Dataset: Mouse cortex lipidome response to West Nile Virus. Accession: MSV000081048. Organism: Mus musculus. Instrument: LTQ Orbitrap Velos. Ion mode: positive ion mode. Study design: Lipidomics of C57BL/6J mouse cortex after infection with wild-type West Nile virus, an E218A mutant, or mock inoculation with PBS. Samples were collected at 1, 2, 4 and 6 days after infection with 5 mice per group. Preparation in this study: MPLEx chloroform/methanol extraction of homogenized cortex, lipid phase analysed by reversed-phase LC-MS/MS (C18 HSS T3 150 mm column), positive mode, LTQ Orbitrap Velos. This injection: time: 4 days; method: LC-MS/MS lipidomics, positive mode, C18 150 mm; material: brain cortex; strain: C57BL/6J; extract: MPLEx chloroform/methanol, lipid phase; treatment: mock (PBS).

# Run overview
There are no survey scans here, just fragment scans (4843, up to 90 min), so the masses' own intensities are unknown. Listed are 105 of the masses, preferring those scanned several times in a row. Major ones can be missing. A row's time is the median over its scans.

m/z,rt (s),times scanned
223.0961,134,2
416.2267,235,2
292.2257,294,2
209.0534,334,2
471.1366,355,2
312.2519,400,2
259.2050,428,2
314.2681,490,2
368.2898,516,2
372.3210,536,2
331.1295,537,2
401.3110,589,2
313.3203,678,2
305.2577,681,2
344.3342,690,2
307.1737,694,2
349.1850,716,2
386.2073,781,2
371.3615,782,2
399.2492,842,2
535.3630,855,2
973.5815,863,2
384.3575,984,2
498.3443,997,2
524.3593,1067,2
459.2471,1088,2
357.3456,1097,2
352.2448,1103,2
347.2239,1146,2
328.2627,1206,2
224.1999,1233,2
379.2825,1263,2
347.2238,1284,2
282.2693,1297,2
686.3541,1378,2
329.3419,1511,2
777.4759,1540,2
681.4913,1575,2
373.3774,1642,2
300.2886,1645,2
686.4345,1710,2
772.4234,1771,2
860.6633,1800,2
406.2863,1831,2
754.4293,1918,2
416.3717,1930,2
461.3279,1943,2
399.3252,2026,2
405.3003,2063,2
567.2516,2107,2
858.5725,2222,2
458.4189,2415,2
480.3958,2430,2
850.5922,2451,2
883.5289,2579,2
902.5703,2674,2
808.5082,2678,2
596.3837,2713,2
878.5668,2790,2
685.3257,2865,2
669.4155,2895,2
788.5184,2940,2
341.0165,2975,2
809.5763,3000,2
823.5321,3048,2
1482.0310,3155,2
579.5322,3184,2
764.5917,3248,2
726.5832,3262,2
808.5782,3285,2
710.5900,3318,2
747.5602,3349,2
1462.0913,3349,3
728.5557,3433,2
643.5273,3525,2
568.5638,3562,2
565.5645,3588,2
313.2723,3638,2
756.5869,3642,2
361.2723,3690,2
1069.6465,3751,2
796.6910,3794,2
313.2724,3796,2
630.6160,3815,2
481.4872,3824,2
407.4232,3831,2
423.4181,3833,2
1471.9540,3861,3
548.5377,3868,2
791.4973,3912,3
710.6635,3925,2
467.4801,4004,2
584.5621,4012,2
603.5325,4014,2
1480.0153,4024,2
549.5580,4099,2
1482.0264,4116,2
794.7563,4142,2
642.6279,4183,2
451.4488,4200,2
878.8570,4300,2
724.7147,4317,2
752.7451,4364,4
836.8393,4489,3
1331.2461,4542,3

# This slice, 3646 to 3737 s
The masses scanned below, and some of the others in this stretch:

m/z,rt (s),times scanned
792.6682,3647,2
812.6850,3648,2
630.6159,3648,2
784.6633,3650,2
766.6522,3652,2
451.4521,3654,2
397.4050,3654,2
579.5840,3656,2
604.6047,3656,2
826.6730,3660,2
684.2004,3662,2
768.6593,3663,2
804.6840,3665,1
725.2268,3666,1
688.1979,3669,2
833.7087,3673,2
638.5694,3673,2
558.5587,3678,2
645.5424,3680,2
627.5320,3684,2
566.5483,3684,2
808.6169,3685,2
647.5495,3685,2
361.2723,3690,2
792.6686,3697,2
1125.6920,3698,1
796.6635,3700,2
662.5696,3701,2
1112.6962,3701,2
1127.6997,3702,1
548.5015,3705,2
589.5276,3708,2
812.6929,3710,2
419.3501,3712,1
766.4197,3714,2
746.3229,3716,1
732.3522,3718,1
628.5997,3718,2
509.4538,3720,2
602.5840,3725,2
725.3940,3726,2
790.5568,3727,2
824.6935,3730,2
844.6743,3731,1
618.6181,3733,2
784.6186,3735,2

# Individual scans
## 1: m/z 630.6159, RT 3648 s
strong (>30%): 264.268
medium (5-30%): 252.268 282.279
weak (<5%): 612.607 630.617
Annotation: Fragments are those of a ceramide. Mass fits Cer 18:1;O2/24:1, C42H81NO3, as [M+H-H2O]+. Double-bond positions are not determined.
Peaks:
630.617 precursor
282.279 C18H36NO+
264.268 C18H34N+
252.268 C17H34N+

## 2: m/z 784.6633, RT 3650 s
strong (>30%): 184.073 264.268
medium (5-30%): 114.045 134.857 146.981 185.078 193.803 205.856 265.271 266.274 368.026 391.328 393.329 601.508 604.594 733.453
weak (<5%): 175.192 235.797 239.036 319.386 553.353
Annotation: Lipid: HexCer 18:1;O2/22:0 (C46H89NO8, [M+H]+). Double-bond positions are not determined.
Peaks:
264.268 C18H34N+

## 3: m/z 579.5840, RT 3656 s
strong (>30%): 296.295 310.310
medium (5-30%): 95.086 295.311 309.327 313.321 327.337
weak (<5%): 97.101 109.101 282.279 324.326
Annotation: [M+H]+ of C37H74N2O2; probably N-[2-(heptadecanoylamino)ethyl]octadecanamide, CCCCCCCCCCCCCCCCCC(=O)NCCNC(=O)CCCCCCCCCCCCCCCC or a near isomer. (p = 0.74). Class: Fatty Acyls.
Peaks:
327.337 C20H43N2O+
313.321 C19H41N2O+
310.310 C20H40NO+
309.327 C20H41N2+
296.295 C19H38NO+
295.311 C19H39N2+
95.086 C7H11+

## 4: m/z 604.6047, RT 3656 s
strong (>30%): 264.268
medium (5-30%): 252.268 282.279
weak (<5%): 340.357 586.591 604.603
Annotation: Likely formula C40H79NO3 ([M+H-H2O]+, ion C40H78NO2+). (p = 0.99). Class: Sphingolipids.
Peaks:
604.603 precursor
282.279 C18H36NO+
264.268 C18H34N+
252.268 C17H34N+

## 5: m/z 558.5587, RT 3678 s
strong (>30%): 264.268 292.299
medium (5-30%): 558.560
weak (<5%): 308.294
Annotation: Composition C38H72NO+; not identified further. (p = 0.93).
Peaks:
558.560 precursor
292.299 C20H38N+
264.268 C18H34N+

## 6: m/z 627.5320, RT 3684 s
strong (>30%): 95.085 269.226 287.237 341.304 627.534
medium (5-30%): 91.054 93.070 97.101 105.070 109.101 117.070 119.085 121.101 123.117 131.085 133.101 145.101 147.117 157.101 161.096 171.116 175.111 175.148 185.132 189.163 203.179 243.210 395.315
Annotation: Likely formula C41H72O5 ([M+H-H2O]+, ion C41H71O4+). (p = 0.93).
Peaks:
627.534 precursor
395.315 C24H43O4+
341.304 C21H41O3+
287.237 C20H31O+
269.226 C20H29+
243.210 C18H27+
203.179 C15H23+
189.163 C14H21+
185.132 C14H17+
175.148 C13H19+
175.111 C12H15O+
171.116 C13H15+
161.096 C11H13O+
157.101 C12H13+
147.117 C11H15+
145.101 C11H13+
133.101 C10H13+
131.085 C10H11+
123.117 C9H15+
121.101 C9H13+
119.085 C9H11+
117.070 C9H9+
109.101 C8H13+
105.070 C8H9+
97.101 C7H13+
95.085 C7H11+
93.070 C7H9+
91.054 C7H7+

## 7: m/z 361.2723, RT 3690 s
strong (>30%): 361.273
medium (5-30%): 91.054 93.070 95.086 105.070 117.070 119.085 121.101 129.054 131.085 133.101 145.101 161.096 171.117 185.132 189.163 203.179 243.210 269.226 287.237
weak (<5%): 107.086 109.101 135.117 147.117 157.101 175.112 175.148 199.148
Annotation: Composition C23H37O3+; not identified further. (p = 1.00).
Peaks:
361.273 precursor
287.237 C20H31O+ (C3H6O2 lost)
269.226 C20H29+ (C3H8O3 lost)
243.210 C18H27+
203.179 C15H23+
199.148 C15H19+
189.163 C14H21+
185.132 C14H17+
175.148 C13H19+
175.112 C12H15O+
171.117 C13H15+
161.096 C11H13O+
157.101 C12H13+
147.117 C11H15+
145.101 C11H13+
135.117 C10H15+
133.101 C10H13+
131.085 C10H11+
129.054 C6H9O3+
121.101 C9H13+
119.085 C9H11+
117.070 C9H9+
109.101 C8H13+
107.086 C8H11+
105.070 C8H9+
95.086 C7H11+
93.070 C7H9+
91.054 C7H7+

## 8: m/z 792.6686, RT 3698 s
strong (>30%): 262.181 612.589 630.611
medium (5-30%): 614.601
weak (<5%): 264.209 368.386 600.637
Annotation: Probably HexCer 42:2;O2, C48H91NO8, as [M+H-H2O]+. (p = 0.72).
Peaks:
630.611 C46H78+•
614.601 C42H78O2+•
612.589 C38H78NO4+
262.181 C16H24NO2+

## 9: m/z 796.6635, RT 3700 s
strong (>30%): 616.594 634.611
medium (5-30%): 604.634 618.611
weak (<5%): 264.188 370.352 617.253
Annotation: Best ion formula, uncertain: C47H90NO8+. (p = 0.76).
Peaks:
634.611 C41H80NO3+
618.611 C45H78+•
616.594 C45H76+•

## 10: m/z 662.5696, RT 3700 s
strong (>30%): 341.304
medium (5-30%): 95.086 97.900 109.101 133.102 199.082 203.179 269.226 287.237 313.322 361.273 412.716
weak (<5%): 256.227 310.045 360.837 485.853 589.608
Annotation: Level 3: C41H72O5 | [M+NH4]+ | DG 18:0_20:4 or isomer.
Peaks:
361.273 C23H37O3+
341.304 C21H41O3+
287.237 C20H31O+
269.226 C20H29+
203.179 C15H23+
133.102 C10H13+
109.101 C8H13+
95.086 C7H11+

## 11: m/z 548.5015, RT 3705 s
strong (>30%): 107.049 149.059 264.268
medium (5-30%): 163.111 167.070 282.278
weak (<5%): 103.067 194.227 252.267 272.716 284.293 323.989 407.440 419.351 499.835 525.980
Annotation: Level 3: Cer 18:1;O2/17:2 | C35H65NO3 | [M+H]+. Double-bond positions are not determined.
Peaks:
282.278 C18H36NO+
264.268 C18H34N+
167.070 C9H11O3+
163.111 C11H15O+
149.059 C9H9O2+
107.049 C7H7O+

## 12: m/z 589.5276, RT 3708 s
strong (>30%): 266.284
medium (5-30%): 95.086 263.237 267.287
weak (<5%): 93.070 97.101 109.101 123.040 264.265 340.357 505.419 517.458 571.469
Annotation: Best ion formula, uncertain: C37H69N2O3+. Another ion of the same compound would help confirm this. (p = 0.60).
Peaks:
340.357 C22H46NO+
266.284 C18H36N+
263.237 C18H31O+
95.086 C7H11+

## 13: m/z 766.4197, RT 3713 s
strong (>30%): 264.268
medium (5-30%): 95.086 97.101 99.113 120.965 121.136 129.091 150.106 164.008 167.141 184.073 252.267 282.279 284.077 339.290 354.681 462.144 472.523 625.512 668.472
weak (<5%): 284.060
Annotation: By mass alone: 129.091 C7H13O2+, 97.101 C7H13+, 95.086 C7H11+.

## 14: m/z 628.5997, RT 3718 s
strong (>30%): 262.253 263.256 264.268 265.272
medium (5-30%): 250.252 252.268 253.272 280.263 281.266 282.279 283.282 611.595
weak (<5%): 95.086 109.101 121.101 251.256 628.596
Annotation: Lipid: Cer 42:3;O2 (C42H79NO3, [M+H-H2O]+). Sum composition; the individual chains are not resolved.
Peaks:
628.596 precursor
282.279 C18H36NO+
280.263 C18H34NO+
264.268 C18H34N+
262.253 C18H32N+
252.268 C17H34N+
250.252 C17H32N+

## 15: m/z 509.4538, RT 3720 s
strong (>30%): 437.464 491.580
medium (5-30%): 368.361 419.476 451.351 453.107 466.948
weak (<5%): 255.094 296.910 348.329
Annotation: Best ion formula, uncertain: C32H61O4+. A better scan would help confirm this. Some main peaks are unassigned, so the spectrum may be mixed.

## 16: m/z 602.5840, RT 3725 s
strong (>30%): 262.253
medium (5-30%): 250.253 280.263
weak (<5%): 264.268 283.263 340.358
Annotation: Composition C40H76NO2+; not identified further. (p = 1.00).
Peaks:
280.263 C18H34NO+
262.253 C18H32N+
250.253 C17H32N+

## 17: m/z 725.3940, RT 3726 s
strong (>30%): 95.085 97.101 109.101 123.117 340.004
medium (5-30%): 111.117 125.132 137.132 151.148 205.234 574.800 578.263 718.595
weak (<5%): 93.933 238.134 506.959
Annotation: By mass alone: 151.148 C11H19+, 137.132 C10H17+, 125.132 C9H17+, 123.117 C9H15+, 111.117 C8H15+, 109.101 C8H13+, 97.101 C7H13+, 95.085 C7H11+.

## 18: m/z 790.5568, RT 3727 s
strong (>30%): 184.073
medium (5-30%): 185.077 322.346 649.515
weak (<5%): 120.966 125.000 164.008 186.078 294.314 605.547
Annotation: Likely formula C42H80NO10P ([M+H]+, ion C42H81NO10P+). A better scan would help confirm this. (p = 0.87).
Peaks:
649.515 C36H74O7P+
322.346 C22H44N+
184.073 C5H15NO4P+

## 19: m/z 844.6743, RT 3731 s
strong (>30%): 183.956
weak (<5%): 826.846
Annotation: Best ion formula, uncertain: C48H95NO8P+. (p = 0.55)

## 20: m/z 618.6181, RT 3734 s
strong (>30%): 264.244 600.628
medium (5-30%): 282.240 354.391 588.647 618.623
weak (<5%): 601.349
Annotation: Composition C41H80NO2+; not identified further. A better scan would help confirm this. Some main peaks are unassigned, so the spectrum may be mixed.

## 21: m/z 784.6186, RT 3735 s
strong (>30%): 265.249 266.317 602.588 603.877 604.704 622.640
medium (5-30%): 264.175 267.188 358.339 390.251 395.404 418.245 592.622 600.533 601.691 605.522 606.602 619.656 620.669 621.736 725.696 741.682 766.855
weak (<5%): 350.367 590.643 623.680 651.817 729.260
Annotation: Best ion formula, uncertain: C45H87NO7P+. Some main peaks are unassigned, so the spectrum may be mixed.

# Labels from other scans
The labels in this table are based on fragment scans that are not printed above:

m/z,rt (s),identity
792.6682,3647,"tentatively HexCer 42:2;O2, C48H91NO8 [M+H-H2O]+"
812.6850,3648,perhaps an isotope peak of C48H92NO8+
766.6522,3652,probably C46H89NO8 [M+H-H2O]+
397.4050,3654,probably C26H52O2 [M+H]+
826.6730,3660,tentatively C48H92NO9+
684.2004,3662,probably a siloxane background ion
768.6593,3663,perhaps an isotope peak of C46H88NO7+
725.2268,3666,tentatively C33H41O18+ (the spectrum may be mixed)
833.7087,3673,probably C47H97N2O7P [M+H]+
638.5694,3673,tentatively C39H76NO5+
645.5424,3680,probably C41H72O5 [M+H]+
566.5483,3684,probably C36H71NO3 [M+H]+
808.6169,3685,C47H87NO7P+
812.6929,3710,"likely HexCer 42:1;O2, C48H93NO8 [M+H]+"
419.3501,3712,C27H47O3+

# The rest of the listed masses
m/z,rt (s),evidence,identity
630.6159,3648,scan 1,"Cer 18:1;O2/24:1, C42H81NO3 [M+H-H2O]+"
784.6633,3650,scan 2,"HexCer 18:1;O2/22:0, C46H89NO8 [M+H]+"
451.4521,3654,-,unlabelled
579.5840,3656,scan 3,"likely N-[2-(heptadecanoylamino)ethyl]octadecanamide or an isomer, C37H74N2O2 [M+H]+, usually a lab contaminant"
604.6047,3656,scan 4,probably C40H79NO3 [M+H-H2O]+
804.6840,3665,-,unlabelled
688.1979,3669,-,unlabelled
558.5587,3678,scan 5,C38H72NO+
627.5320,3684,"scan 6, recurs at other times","probably C41H72O5 [M+H-H2O]+ (perhaps background, or a peak's tail)"
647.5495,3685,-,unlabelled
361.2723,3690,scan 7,C23H37O3+
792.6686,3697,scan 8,"likely HexCer 42:2;O2, C48H91NO8 [M+H-H2O]+"
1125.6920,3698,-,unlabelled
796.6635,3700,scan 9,tentatively C47H90NO8+
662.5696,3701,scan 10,"tentatively DG 18:0_20:4 or an isomer, C41H72O5 [M+NH4]+"
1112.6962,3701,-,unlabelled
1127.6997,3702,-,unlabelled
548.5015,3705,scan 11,"Cer 18:1;O2/17:2, C35H65NO3 [M+H]+"
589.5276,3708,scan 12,tentatively C37H69N2O3+
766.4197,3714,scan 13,unlabelled
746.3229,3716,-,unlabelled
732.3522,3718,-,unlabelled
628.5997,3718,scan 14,"Cer 42:3;O2, C42H79NO3 [M+H-H2O]+"
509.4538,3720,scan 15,tentatively C32H61O4+ (the spectrum may be mixed)
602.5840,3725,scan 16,C40H76NO2+
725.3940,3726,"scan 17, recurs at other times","unlabelled (perhaps background, or a peak's tail)"
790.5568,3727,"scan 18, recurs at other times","probably C42H80NO10P [M+H]+ (perhaps background, or a peak's tail)"
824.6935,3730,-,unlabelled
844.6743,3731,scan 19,tentatively C48H95NO8P+
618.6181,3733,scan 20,probably C41H80NO2+ (the spectrum may be mixed)
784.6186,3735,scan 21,tentatively C45H87NO7P+ (the spectrum may be mixed)